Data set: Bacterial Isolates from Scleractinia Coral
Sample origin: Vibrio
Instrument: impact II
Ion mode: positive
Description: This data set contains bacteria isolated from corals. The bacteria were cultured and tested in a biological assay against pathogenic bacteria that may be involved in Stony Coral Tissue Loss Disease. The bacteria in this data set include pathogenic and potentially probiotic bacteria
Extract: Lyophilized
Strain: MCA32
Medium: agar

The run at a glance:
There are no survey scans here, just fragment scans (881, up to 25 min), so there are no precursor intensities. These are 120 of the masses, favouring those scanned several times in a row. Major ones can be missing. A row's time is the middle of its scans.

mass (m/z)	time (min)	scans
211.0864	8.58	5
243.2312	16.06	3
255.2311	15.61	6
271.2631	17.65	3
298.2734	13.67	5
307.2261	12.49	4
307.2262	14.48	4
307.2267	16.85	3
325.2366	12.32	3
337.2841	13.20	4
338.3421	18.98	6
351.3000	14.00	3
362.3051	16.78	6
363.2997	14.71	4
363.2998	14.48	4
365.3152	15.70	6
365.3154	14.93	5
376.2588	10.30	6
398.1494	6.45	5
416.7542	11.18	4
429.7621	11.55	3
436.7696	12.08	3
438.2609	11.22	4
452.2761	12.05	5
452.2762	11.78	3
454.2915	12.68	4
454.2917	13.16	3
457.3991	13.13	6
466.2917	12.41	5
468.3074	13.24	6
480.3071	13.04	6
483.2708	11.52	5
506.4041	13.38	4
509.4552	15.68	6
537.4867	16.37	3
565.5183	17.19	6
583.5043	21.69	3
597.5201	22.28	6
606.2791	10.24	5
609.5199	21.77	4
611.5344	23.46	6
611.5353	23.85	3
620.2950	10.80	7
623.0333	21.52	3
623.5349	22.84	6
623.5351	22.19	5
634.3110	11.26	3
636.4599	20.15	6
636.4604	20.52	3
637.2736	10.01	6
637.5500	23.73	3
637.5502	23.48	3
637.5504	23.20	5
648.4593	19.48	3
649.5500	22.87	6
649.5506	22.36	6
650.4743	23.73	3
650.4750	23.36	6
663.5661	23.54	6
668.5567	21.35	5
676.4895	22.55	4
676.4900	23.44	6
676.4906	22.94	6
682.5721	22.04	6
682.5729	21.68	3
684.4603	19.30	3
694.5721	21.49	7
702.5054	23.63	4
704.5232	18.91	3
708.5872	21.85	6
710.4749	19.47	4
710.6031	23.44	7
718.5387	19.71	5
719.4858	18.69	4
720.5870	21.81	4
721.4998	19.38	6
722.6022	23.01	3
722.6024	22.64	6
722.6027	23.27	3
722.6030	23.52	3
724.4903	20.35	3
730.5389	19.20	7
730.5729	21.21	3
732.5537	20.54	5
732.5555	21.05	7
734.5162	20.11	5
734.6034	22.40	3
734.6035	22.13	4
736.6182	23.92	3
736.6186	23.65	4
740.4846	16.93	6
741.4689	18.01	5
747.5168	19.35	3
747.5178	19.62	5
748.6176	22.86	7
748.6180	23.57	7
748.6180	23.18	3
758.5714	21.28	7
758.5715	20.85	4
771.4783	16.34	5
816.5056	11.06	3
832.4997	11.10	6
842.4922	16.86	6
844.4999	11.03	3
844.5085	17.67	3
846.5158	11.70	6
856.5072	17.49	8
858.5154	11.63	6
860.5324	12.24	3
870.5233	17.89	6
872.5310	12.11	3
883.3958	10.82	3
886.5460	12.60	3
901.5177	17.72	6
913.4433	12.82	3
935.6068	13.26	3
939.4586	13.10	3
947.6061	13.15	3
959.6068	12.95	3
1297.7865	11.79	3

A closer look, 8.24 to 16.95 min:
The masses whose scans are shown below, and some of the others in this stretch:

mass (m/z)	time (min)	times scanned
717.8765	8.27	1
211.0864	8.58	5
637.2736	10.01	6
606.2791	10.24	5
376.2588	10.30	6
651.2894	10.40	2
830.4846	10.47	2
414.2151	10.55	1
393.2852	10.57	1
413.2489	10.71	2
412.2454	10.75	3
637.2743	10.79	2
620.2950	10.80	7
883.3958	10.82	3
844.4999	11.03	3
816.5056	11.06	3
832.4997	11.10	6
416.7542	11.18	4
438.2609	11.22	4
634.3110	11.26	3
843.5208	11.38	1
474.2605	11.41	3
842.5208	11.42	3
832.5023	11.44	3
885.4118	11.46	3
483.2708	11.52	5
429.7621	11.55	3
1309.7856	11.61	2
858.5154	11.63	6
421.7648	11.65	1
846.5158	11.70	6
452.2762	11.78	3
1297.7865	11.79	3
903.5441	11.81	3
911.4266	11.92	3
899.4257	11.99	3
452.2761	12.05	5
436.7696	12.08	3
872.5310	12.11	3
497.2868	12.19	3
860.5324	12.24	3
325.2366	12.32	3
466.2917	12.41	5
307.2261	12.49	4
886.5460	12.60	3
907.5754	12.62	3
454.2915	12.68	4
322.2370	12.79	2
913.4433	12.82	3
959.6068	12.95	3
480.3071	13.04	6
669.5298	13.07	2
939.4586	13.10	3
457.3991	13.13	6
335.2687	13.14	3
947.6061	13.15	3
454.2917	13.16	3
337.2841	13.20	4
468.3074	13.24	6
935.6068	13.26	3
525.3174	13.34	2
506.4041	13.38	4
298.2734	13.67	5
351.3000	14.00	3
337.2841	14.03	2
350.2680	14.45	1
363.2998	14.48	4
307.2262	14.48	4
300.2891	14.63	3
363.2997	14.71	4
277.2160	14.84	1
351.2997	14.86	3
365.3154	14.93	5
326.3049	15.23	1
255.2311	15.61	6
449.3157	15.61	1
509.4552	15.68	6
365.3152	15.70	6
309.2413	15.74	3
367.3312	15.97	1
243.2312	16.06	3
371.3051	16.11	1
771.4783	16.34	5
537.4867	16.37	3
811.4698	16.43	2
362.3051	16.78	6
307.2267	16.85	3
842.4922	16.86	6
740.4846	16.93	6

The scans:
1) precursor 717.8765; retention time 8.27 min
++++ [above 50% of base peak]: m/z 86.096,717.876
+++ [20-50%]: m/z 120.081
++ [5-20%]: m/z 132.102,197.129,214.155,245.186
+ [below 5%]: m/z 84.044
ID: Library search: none. No formula scored well. By mass alone: 120.081 C8H10N+, 86.096 C5H12N+, 84.044 C4H6NO+. Commonly read as 120.081 (phenylalanine immonium), 86.096 (leucine or isoleucine immonium), though other structures fit.

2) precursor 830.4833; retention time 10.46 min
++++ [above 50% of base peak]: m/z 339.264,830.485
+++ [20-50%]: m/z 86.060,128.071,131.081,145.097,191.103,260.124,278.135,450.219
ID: [M+H]+ of C38H67N7O13; probably Amphibactin S, CCCCCCC=CCCCCCC(=O)NC(CCCN(O)C(C)=O)C(=O)NC(CCCN(O)C(C)=O)C(=O)NC(CO)C(=O)NC(CCCN(O)C(C)=O)C(=O)O or a near isomer. (p = 0.78). Likely class: Carboxylic acids and derivatives.
Peaks: 86.060 C4H8NO+; 128.071 C6H10NO2+; 131.081 C5H11N2O2+; 145.097 C6H13N2O2+; 191.103 C7H15N2O4+; 339.264 C19H35N2O3+; 830.485 C38H68N7O13+ precursor

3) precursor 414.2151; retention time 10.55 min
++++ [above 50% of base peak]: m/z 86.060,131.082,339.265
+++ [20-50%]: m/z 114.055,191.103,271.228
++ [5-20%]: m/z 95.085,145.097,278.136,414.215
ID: [M+K]+ of C21H33N3O3; best candidate, uncertain: CC(C)(C)C(=O)Nc1cc(NC(=O)C(C)(C)C)cc(NC(=O)C(C)(C)C)c1. (p = 0.58). Likely class: Benzene and substituted derivatives. This ion alone may not settle the call.
Peaks: 86.060 C4H8NO+; 95.085 C7H11+; 114.055 C5H8NO2+; 131.082 C5H11N2O2+; 145.097 C6H13N2O2+; 271.228 C16H31O3+; 414.215 C21H33KN3O3+ precursor

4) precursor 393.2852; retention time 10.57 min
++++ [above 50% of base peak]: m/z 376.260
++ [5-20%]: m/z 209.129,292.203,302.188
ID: Appears at about the same time as scan 3, and the two masses fit one molecule, C21H33N3O3, as [M+K]+ there and [M+NH4]+ here. [M+NH4]+ of C21H33N3O3; best candidate, uncertain: CC(C)(C)C(=O)Nc1cc(NC(=O)C(C)(C)C)cc(NC(=O)C(C)(C)C)c1. (p = 0.65). Likely class: Benzene and substituted derivatives.
Structure candidates for C21H33N3O3 [M+NH4]+, most likely first: CC(C)(C)C(=O)Nc1cc(NC(=O)C(C)(C)C)cc(NC(=O)C(C)(C)C)c1, p=0.65; N-[3,5-bis(2-methylbutanoylamino)phenyl]-2-methylbutanamide, CCC(C)C(=O)Nc1cc(NC(=O)C(C)CC)cc(NC(=O)C(C)CC)c1, p=0.05; none of these, p=0.30
Peaks: 209.129 C11H17N2O2+; 292.203 C16H26N3O2+; 302.188 C19H26O3+•; 376.260 C21H34N3O3+ (loss of NH3)

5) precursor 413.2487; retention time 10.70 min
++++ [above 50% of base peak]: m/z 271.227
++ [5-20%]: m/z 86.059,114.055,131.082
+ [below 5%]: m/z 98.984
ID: A weak lead: LPE 13:0, C18H38NO7P, [M+H]+. What was isolated is the M+1 isotope of that ion. (p = 0.68)

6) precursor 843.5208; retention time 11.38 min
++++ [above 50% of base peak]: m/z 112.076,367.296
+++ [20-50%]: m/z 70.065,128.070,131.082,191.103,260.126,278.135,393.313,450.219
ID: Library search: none. No formula scored well. By mass alone: 70.065 C4H8N+. Commonly read as 70.065 (proline immonium), though other structures fit.

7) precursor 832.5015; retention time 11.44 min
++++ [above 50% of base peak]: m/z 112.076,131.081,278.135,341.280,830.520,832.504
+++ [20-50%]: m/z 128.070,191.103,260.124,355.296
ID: [M+H]+ of C38H69N7O13; probably CCCCCCCCCCCCCC(=O)NC(CCCN(O)C(C)=O)C(=O)NC(CCCN(O)C(C)=O)C(=O)NC(CO)C(=O)NC(CCCN(O)C(C)=O)C(=O)O or a near isomer. (p = 0.77).
Peaks: 112.076 C6H10NO+; 128.070 C6H10NO2+; 131.081 C5H11N2O2+; 191.103 C7H15N2O4+; 341.280 C19H37N2O3+; 355.296 C20H39N2O3+; 832.504 C38H70N7O13+ precursor

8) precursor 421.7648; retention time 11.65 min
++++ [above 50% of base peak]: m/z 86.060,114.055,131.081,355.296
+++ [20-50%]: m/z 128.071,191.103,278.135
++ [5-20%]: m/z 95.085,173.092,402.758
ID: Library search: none. No formula scored well. By mass alone: 131.081 C5H11N2O2+, 114.055 C5H8NO2+, 95.085 C7H11+, 86.060 C4H8NO+.

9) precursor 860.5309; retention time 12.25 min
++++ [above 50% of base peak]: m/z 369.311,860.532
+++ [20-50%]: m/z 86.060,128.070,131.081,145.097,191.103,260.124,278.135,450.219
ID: Ion C40H74N7O13+, likely [M+H]+ of C40H73N7O13; structure open. (p = 0.85).
Structure candidates for C40H73N7O13 [M+H]+, most likely first: CCCCCCCCCCCCCCCC(=O)NC(CCCN(O)C(C)=O)C(=O)NC(CCCN(O)C(C)=O)C(=O)NC(CO)C(=O)NC(CCCN(O)C(C)=O)C(=O)O (in silico), p=0.20; none of these, p=0.80
Peaks: 86.060 C4H8NO+; 128.070 C6H10NO2+; 131.081 C5H11N2O2+; 145.097 C6H13N2O2+; 191.103 C7H15N2O4+; 369.311 C21H41N2O3+; 860.532 C40H74N7O13+ precursor

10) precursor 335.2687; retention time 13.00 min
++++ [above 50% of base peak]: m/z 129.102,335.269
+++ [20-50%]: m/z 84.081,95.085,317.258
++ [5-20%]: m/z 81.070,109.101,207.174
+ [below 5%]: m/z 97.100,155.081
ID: The ion is C20H35N2O2+. (p = 0.99). Likely class: Carboxylic acids and derivatives.
Peaks: 81.070 C6H9+; 84.081 C5H10N+; 95.085 C7H11+; 97.100 C7H13+; 109.101 C8H13+; 129.102 C6H13N2O+; 155.081 C7H11N2O2+; 207.174 C14H23O+; 317.258 C20H33N2O+ (loss of H2O); 335.269 C20H35N2O2+ precursor

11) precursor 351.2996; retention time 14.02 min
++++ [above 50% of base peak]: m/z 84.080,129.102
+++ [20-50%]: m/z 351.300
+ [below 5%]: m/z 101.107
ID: The ion is C21H39N2O2+. (p = 0.99). Likely class: Carboxylic acids and derivatives.
Peaks: 84.080 C5H10N+; 129.102 C6H13N2O+; 351.300 C21H39N2O2+ precursor

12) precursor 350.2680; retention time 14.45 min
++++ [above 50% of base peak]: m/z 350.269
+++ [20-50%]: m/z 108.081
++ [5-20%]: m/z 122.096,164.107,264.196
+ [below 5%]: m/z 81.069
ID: The ion is C21H36NO3+. (p = 0.96).
Peaks: 81.069 C6H9+; 108.081 C7H10N+; 122.096 C8H12N+; 164.107 C10H14NO+; 264.196 C16H26NO2+ (loss of C5H10O); 350.269 C21H36NO3+ precursor

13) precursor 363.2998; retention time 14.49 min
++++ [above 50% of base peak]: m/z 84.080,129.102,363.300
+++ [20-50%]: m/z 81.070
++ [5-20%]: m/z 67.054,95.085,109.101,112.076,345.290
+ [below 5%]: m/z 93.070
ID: The ion is C22H39N2O2+. (p = 0.99). Likely class: Carboxylic acids and derivatives.
Peaks: 67.054 C5H7+; 81.070 C6H9+; 84.080 C5H10N+; 93.070 C7H9+; 95.085 C7H11+; 109.101 C8H13+; 112.076 C6H10NO+; 129.102 C6H13N2O+; 345.290 C22H37N2O+ (loss of H2O); 363.300 C22H39N2O2+ precursor

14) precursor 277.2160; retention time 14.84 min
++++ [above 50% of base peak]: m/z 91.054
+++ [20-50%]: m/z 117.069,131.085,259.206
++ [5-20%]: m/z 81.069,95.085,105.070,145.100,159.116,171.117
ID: The ion is C18H29O2+. (p = 1.00).
Peaks: 81.069 C6H9+; 91.054 C7H7+; 95.085 C7H11+; 105.070 C8H9+; 117.069 C9H9+; 131.085 C10H11+; 145.100 C11H13+; 159.116 C12H15+; 259.206 C18H27O+ (loss of H2O)

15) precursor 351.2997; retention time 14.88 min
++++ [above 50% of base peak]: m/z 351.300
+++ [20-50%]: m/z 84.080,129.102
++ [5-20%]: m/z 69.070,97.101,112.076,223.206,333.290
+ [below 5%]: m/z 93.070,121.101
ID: Ion C21H39N2O2+, likely [M+H]+ of C21H38N2O2; structure open. (p = 0.91). Likely class: Carboxylic acids and derivatives.
Structure candidates for C21H38N2O2 [M+H]+, most likely first: CCCCCCCCCCCCC=CC(=O)NC1CCCCNC1=O (in silico), p=0.20; none of these, p=0.80
Peaks: 69.070 C5H9+; 84.080 C5H10N+; 93.070 C7H9+; 97.101 C7H13+; 112.076 C6H10NO+; 121.101 C9H13+; 129.102 C6H13N2O+; 223.206 C15H27O+; 333.290 C21H37N2O+ (loss of H2O); 351.300 C21H39N2O2+ precursor

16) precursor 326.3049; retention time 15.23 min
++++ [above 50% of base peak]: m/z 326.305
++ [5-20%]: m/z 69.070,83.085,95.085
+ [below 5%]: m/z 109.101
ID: The ion is C20H40NO2+. (p = 1.00).
Peaks: 69.070 C5H9+; 83.085 C6H11+; 95.085 C7H11+; 109.101 C8H13+; 326.305 C20H40NO2+ precursor

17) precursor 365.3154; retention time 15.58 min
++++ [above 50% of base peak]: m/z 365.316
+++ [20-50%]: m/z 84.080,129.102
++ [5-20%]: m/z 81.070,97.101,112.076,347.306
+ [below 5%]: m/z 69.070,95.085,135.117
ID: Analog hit: FA 16:1 amide of lysine | [M+H]+ | delta -18.0106 | -H2O. Ion formula C22H41N2O2+. Reads as water lost: an anhydro form, or an in-source dehydration ion of the same compound. Treat the relationship as a lead only.
Peaks: 69.070 C5H9+; 81.070 C6H9+; 84.080 C5H10N+; 95.085 C7H11+; 97.101 C7H13+; 112.076 C6H10NO+; 129.102 C6H13N2O+; 135.117 C10H15+; 347.306 C22H39N2O+ (loss of H2O); 365.316 C22H41N2O2+ precursor

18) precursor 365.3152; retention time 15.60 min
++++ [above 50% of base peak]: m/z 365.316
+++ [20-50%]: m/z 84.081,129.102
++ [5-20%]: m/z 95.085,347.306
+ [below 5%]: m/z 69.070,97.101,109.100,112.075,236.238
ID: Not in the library, but it fragments like FA 16:1 amide of lysine offset by -18.0106 = -H2O. Ion formula C22H41N2O2+. Probably water lost: an anhydro form, or an in-source dehydration ion of the same compound; the site is not known. The formula is firmer than the structure.
Peaks: 69.070 C5H9+; 84.081 C5H10N+; 95.085 C7H11+; 97.101 C7H13+; 109.100 C8H13+; 112.075 C6H10NO+; 129.102 C6H13N2O+; 347.306 C22H39N2O+ (loss of H2O); 365.316 C22H41N2O2+ precursor

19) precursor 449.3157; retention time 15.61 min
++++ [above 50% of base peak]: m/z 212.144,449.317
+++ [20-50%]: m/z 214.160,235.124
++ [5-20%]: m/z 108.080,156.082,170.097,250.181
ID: The ion is C29H41N2O2+. (p = 0.92).
Peaks: 108.080 C7H10N+; 170.097 C12H12N+; 212.144 C15H18N+; 214.160 C15H20N+; 235.124 C16H15N2+; 250.181 C15H24NO2+; 449.317 C29H41N2O2+ precursor

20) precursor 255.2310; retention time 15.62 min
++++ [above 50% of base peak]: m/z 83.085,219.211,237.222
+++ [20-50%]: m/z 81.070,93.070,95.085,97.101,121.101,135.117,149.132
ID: The ion is C16H31O2+. (p = 1.00).
Peaks: 81.070 C6H9+; 83.085 C6H11+; 93.070 C7H9+; 95.085 C7H11+; 97.101 C7H13+; 121.101 C9H13+; 135.117 C10H15+; 219.211 C16H27+ (loss of 2 H2O); 237.222 C16H29O+ (loss of H2O)

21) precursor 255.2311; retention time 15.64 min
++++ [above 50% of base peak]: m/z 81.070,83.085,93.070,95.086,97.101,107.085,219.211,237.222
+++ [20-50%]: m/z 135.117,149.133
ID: The ion is C16H31O2+. (p = 1.00).
Peaks: 81.070 C6H9+; 83.085 C6H11+; 93.070 C7H9+; 95.086 C7H11+; 97.101 C7H13+; 107.085 C8H11+; 135.117 C10H15+; 219.211 C16H27+ (loss of 2 H2O); 237.222 C16H29O+ (loss of H2O)

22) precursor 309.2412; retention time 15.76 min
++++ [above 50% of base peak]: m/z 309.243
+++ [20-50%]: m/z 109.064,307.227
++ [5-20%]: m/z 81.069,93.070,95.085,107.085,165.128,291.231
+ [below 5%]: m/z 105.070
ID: The ion is C19H33O3+. (p = 1.00).
Peaks: 81.069 C6H9+; 93.070 C7H9+; 95.085 C7H11+; 105.070 C8H9+; 107.085 C8H11+; 109.064 C7H9O+; 165.128 C11H17O+; 291.231 C19H31O2+ (loss of H2O); 309.243 C19H33O3+ precursor

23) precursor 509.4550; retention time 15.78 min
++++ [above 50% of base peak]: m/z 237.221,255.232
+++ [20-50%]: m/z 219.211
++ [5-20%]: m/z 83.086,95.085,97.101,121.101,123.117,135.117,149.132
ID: The ion is C32H61O4+. (p = 0.99).
Peaks: 83.086 C6H11+; 95.085 C7H11+; 97.101 C7H13+; 121.101 C9H13+; 123.117 C9H15+; 135.117 C10H15+; 149.132 C11H17+; 219.211 C16H27+; 237.221 C16H29O+; 255.232 C16H31O2+

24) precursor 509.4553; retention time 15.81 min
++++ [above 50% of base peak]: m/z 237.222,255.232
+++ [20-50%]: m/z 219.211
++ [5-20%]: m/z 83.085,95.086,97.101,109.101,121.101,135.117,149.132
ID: The ion is C32H61O4+. (p = 0.99).
Peaks: 83.085 C6H11+; 95.086 C7H11+; 97.101 C7H13+; 109.101 C8H13+; 121.101 C9H13+; 135.117 C10H15+; 149.132 C11H17+; 219.211 C16H27+; 237.222 C16H29O+; 255.232 C16H31O2+

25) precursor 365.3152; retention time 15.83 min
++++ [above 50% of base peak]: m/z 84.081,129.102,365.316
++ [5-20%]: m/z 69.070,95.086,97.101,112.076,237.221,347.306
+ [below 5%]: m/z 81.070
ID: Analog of FA 16:1 amide of lysine; mass difference -18.0106, -H2O. That gives C22H41N2O2+. Suggests water lost: an anhydro form, or an in-source dehydration ion of the same compound. The formula is firmer than the structure.
Peaks: 69.070 C5H9+; 81.070 C6H9+; 84.081 C5H10N+; 95.086 C7H11+; 97.101 C7H13+; 112.076 C6H10NO+; 129.102 C6H13N2O+; 347.306 C22H39N2O+ (loss of H2O); 365.316 C22H41N2O2+ precursor

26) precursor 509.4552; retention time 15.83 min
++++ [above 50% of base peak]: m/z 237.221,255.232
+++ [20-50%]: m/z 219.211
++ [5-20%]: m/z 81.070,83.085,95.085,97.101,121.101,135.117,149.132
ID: The ion is C32H61O4+. (p = 0.99).
Peaks: 81.070 C6H9+; 83.085 C6H11+; 95.085 C7H11+; 97.101 C7H13+; 121.101 C9H13+; 135.117 C10H15+; 149.132 C11H17+; 219.211 C16H27+; 237.221 C16H29O+; 255.232 C16H31O2+

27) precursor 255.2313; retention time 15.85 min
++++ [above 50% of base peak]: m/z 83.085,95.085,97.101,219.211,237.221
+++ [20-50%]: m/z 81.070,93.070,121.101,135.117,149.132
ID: The ion is C16H31O2+. (p = 1.00).
Peaks: 81.070 C6H9+; 83.085 C6H11+; 93.070 C7H9+; 95.085 C7H11+; 97.101 C7H13+; 121.101 C9H13+; 135.117 C10H15+; 219.211 C16H27+ (loss of 2 H2O); 237.221 C16H29O+ (loss of H2O)

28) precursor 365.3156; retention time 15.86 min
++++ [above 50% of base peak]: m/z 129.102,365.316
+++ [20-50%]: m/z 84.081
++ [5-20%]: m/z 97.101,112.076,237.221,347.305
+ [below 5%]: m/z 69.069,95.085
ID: Level 3: related to FA 16:1 amide of lysine, with -H2O (-18.0106 Da). Ion formula C22H41N2O2+. Most simply water lost: an anhydro form, or an in-source dehydration ion of the same compound, position undetermined. The formula is firmer than the structure.
Peaks: 69.069 C5H9+; 84.081 C5H10N+; 95.085 C7H11+; 97.101 C7H13+; 112.076 C6H10NO+; 129.102 C6H13N2O+; 347.305 C22H39N2O+ (loss of H2O); 365.316 C22H41N2O2+ precursor

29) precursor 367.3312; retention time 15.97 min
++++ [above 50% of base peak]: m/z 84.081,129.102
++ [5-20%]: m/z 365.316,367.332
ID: The ion is C22H43N2O2+. (p = 1.00). Likely class: Carboxylic acids and derivatives.
Structure candidates for C22H42N2O2 [M+H]+, most likely first: N-[(3R)-2-oxoazepan-3-yl]hexadecanamide, CCCCCCCCCCCCCCCC(=O)NC1CCCCNC1=O, p=0.23; none of these, p=0.77
Peaks: 84.081 C5H10N+; 129.102 C6H13N2O+; 367.332 C22H43N2O2+ precursor

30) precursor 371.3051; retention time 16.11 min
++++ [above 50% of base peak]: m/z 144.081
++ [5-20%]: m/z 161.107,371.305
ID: [M+H]+ of C24H38N2O; probably tryptamine-C14:0, CCCCCCCCCCCCCC(=O)NCCc1c[nH]c2ccccc12 or a near isomer. (p = 0.87). Likely class: Indoles and derivatives.
Structure candidates for C24H38N2O [M+H]+, most likely first: tryptamine-C14:0, CCCCCCCCCCCCCC(=O)NCCc1c[nH]c2ccccc12, p=0.47; none of these, p=0.53
Peaks: 144.081 C10H10N+; 161.107 C10H13N2+; 371.305 C24H39N2O+ precursor

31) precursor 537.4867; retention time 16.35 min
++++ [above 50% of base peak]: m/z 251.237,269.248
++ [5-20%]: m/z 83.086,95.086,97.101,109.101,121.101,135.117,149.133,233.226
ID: The ion is C34H65O4+. (p = 1.00). Likely class: Fatty Acyls.
Peaks: 83.086 C6H11+; 95.086 C7H11+; 97.101 C7H13+; 109.101 C8H13+; 121.101 C9H13+; 135.117 C10H15+; 149.133 C11H17+; 233.226 C17H29+; 251.237 C17H31O+; 269.248 C17H33O2+

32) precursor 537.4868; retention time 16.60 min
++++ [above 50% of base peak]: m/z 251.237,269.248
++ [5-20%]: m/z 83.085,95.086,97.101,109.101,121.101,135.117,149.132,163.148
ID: The ion is C34H65O4+. (p = 1.00). Likely class: Fatty Acyls.
Peaks: 83.085 C6H11+; 95.086 C7H11+; 97.101 C7H13+; 109.101 C8H13+; 121.101 C9H13+; 135.117 C10H15+; 149.132 C11H17+; 163.148 C12H19+; 251.237 C17H31O+; 269.248 C17H33O2+

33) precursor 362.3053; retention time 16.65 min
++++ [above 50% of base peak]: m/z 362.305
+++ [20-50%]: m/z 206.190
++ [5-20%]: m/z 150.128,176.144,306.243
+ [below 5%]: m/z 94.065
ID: The ion is C23H40NO2+. (p = 0.99).
Peaks: 94.065 C6H8N+; 150.128 C10H16N+; 176.144 C12H18N+; 206.190 C14H24N+; 306.243 C19H32NO2+ (loss of C4H8); 362.305 C23H40NO2+ precursor

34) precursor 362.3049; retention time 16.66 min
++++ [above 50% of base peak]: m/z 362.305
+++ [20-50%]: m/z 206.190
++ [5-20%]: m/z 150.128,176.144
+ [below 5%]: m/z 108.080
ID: The ion is C23H40NO2+. (p = 0.99).
Peaks: 108.080 C7H10N+; 150.128 C10H16N+; 176.144 C12H18N+; 206.190 C14H24N+; 362.305 C23H40NO2+ precursor

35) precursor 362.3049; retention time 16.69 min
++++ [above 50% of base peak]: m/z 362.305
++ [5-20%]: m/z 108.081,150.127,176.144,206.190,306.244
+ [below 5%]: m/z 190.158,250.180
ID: The ion is C23H40NO2+. (p = 0.99).
Peaks: 108.081 C7H10N+; 150.127 C10H16N+; 176.144 C12H18N+; 190.158 C13H20N+; 206.190 C14H24N+; 250.180 C15H24NO2+; 306.244 C19H32NO2+ (loss of C4H8); 362.305 C23H40NO2+ precursor

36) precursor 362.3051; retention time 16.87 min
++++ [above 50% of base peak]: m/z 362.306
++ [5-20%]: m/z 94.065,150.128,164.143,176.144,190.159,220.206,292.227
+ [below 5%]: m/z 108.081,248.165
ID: The ion is C23H40NO2+. (p = 0.99).
Peaks: 94.065 C6H8N+; 108.081 C7H10N+; 150.128 C10H16N+; 164.143 C11H18N+; 176.144 C12H18N+; 190.159 C13H20N+; 220.206 C15H26N+; 248.165 C15H22NO2+; 292.227 C18H30NO2+ (loss of C5H10); 362.306 C23H40NO2+ precursor

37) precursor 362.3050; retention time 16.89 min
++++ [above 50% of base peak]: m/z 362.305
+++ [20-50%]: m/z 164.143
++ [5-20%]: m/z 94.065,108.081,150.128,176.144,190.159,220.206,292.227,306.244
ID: The ion is C23H40NO2+. (p = 0.99).
Peaks: 94.065 C6H8N+; 108.081 C7H10N+; 150.128 C10H16N+; 164.143 C11H18N+; 176.144 C12H18N+; 190.159 C13H20N+; 220.206 C15H26N+; 292.227 C18H30NO2+ (loss of C5H10); 306.244 C19H32NO2+ (loss of C4H8); 362.305 C23H40NO2+ precursor

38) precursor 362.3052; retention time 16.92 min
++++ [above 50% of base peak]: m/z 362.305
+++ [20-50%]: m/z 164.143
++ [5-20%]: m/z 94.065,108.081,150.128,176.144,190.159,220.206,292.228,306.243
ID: The ion is C23H40NO2+. (p = 0.99).
Peaks: 94.065 C6H8N+; 108.081 C7H10N+; 150.128 C10H16N+; 164.143 C11H18N+; 176.144 C12H18N+; 190.159 C13H20N+; 220.206 C15H26N+; 292.228 C18H30NO2+ (loss of C5H10); 306.243 C19H32NO2+ (loss of C4H8); 362.305 C23H40NO2+ precursor

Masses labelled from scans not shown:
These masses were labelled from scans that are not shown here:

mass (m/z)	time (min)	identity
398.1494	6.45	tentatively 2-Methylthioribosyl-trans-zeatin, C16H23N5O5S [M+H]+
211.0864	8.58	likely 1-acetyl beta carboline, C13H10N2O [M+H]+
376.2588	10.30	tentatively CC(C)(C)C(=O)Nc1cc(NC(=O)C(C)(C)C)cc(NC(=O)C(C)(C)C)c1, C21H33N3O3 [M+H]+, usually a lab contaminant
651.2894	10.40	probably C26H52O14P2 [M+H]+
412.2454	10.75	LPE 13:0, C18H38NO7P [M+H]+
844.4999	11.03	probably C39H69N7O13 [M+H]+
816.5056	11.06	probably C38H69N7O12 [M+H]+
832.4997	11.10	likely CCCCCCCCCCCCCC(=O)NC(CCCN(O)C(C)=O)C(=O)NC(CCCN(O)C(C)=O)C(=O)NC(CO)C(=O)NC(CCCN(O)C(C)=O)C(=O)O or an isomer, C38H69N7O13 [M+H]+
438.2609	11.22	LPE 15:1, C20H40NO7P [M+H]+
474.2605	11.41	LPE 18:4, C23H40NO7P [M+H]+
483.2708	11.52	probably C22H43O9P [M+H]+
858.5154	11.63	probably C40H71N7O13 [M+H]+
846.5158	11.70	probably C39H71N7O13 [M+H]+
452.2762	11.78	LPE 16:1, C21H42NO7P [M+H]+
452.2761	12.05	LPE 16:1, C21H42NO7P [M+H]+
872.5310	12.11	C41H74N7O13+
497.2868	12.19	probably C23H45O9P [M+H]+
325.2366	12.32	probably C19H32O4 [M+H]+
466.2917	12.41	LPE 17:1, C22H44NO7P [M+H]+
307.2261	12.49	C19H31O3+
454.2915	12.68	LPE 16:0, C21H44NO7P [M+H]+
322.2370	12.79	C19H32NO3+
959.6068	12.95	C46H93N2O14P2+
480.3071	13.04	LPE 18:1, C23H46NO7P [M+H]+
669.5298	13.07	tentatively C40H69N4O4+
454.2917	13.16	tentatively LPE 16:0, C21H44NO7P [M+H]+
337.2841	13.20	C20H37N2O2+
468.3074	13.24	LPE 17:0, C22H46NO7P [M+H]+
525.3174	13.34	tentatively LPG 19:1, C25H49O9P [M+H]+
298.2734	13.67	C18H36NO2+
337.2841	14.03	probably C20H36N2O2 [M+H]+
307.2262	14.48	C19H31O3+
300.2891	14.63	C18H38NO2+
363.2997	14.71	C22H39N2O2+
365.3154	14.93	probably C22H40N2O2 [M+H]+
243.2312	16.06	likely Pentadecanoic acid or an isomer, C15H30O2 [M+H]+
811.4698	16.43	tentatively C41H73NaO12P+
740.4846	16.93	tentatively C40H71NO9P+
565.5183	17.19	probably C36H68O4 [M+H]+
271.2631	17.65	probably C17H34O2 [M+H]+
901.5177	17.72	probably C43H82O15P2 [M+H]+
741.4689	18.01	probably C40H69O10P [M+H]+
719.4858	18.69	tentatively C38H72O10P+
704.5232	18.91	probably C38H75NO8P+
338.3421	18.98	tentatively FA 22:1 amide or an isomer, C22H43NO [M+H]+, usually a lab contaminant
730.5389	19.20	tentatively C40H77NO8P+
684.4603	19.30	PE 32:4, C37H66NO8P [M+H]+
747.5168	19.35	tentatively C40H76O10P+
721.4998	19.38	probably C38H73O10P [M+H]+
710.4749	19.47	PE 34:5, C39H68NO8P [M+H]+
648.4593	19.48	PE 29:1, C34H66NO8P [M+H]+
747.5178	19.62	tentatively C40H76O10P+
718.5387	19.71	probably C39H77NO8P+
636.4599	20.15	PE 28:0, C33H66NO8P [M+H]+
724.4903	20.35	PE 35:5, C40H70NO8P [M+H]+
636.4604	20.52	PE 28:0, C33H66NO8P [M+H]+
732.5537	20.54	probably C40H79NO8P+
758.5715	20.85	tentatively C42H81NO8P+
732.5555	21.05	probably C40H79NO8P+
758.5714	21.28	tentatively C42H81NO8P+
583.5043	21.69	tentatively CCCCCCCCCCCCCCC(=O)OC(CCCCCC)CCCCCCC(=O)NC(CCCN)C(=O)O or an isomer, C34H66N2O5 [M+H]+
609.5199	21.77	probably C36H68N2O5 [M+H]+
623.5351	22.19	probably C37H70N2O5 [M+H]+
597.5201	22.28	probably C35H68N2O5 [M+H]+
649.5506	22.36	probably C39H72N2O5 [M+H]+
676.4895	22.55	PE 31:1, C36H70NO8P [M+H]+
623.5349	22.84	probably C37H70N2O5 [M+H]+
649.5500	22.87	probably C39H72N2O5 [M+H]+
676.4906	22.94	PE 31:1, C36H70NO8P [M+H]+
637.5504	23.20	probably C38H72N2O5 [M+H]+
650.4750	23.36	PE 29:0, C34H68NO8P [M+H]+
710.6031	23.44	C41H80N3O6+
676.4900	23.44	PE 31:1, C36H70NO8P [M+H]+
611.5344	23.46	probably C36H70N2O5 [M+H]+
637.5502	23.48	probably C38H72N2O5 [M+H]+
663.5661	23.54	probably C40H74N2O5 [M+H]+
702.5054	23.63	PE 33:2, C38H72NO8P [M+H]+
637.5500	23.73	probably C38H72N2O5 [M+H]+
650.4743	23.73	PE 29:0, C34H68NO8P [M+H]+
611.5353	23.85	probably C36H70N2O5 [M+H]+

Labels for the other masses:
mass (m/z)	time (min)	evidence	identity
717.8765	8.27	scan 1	not assigned
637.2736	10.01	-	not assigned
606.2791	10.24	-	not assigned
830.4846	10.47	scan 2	likely Amphibactin S or an isomer, C38H67N7O13 [M+H]+
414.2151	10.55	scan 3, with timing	probably [M+K]+ of the molecule that gives 393.2852 (C21H33N3O3), usually a lab contaminant
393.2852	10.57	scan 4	tentatively CC(C)(C)C(=O)Nc1cc(NC(=O)C(C)(C)C)cc(NC(=O)C(C)(C)C)c1, C21H33N3O3 [M+NH4]+, usually a lab contaminant
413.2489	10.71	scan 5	perhaps an isotope peak of C18H39NO7P+
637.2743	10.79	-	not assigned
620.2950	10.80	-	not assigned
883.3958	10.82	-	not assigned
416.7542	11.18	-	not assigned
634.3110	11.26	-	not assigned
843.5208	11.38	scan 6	not assigned
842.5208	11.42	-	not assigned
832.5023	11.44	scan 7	likely CCCCCCCCCCCCCC(=O)NC(CCCN(O)C(C)=O)C(=O)NC(CCCN(O)C(C)=O)C(=O)NC(CO)C(=O)NC(CCCN(O)C(C)=O)C(=O)O or an isomer, C38H69N7O13 [M+H]+
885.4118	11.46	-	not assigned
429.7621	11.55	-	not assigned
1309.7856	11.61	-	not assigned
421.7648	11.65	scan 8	not assigned
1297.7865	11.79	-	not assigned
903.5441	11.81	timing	probably [2M+H]+ of the molecule that gives 452.2762 (LPE 16:1)
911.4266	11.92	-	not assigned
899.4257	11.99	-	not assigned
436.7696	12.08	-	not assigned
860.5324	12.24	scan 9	probably C40H73N7O13 [M+H]+
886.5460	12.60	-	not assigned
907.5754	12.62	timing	probably [2M+H]+ of the molecule that gives 454.2915 (LPE 16:0)
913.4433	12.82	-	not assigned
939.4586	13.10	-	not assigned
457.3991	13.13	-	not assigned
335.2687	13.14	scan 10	C20H35N2O2+
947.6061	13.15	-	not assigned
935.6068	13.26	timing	probably [2M+H]+ of the molecule that gives 468.3074 (LPE 17:0)
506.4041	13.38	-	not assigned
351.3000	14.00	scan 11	C21H39N2O2+
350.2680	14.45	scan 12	C21H36NO3+
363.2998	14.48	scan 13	C22H39N2O2+
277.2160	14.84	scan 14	C18H29O2+
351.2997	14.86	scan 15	probably C21H38N2O2 [M+H]+
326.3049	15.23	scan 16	C20H40NO2+
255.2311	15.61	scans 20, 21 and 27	C16H31O2+
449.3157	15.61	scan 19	C29H41N2O2+
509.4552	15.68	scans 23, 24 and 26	C32H61O4+
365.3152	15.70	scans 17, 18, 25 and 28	C22H41N2O2+
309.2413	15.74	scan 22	C19H33O3+
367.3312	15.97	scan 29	C22H43N2O2+
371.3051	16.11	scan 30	likely tryptamine-C14:0 or an isomer, C24H38N2O [M+H]+
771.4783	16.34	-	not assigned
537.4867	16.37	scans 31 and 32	C34H65O4+
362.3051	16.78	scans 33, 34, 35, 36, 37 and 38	C23H40NO2+
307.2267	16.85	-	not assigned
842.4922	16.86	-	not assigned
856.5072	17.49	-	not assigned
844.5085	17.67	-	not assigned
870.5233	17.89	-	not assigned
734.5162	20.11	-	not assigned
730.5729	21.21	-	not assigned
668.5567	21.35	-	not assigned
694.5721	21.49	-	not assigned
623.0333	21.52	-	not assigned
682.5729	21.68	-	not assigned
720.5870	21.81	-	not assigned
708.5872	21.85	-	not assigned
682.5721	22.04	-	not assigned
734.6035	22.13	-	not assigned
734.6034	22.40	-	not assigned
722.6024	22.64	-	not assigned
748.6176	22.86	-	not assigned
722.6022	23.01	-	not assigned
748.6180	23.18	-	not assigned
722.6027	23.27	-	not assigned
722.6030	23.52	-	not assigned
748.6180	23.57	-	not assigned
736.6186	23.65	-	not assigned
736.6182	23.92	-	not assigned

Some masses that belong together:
- At 10.57 min, 2 masses probably come from one molecule, tentatively CC(C)(C)C(=O)Nc1cc(NC(=O)C(C)(C)C)cc(NC(=O)C(C)(C)C)c1 (C21H33N3O3), usually a lab contaminant: 393.2852 [M+NH4]+ and 414.2151 [M+K]+.
- At 11.78 min, 2 masses probably come from one molecule, LPE 16:1 (C21H42NO7P): 452.2762 [M+H]+ and 903.5441 [2M+H]+.
- At 12.68 min, 2 masses probably come from one molecule, LPE 16:0 (C21H44NO7P): 454.2915 [M+H]+ and 907.5754 [2M+H]+.
- At 13.24 min, 2 masses probably come from one molecule, LPE 17:0 (C22H46NO7P): 468.3074 [M+H]+ and 935.6068 [2M+H]+.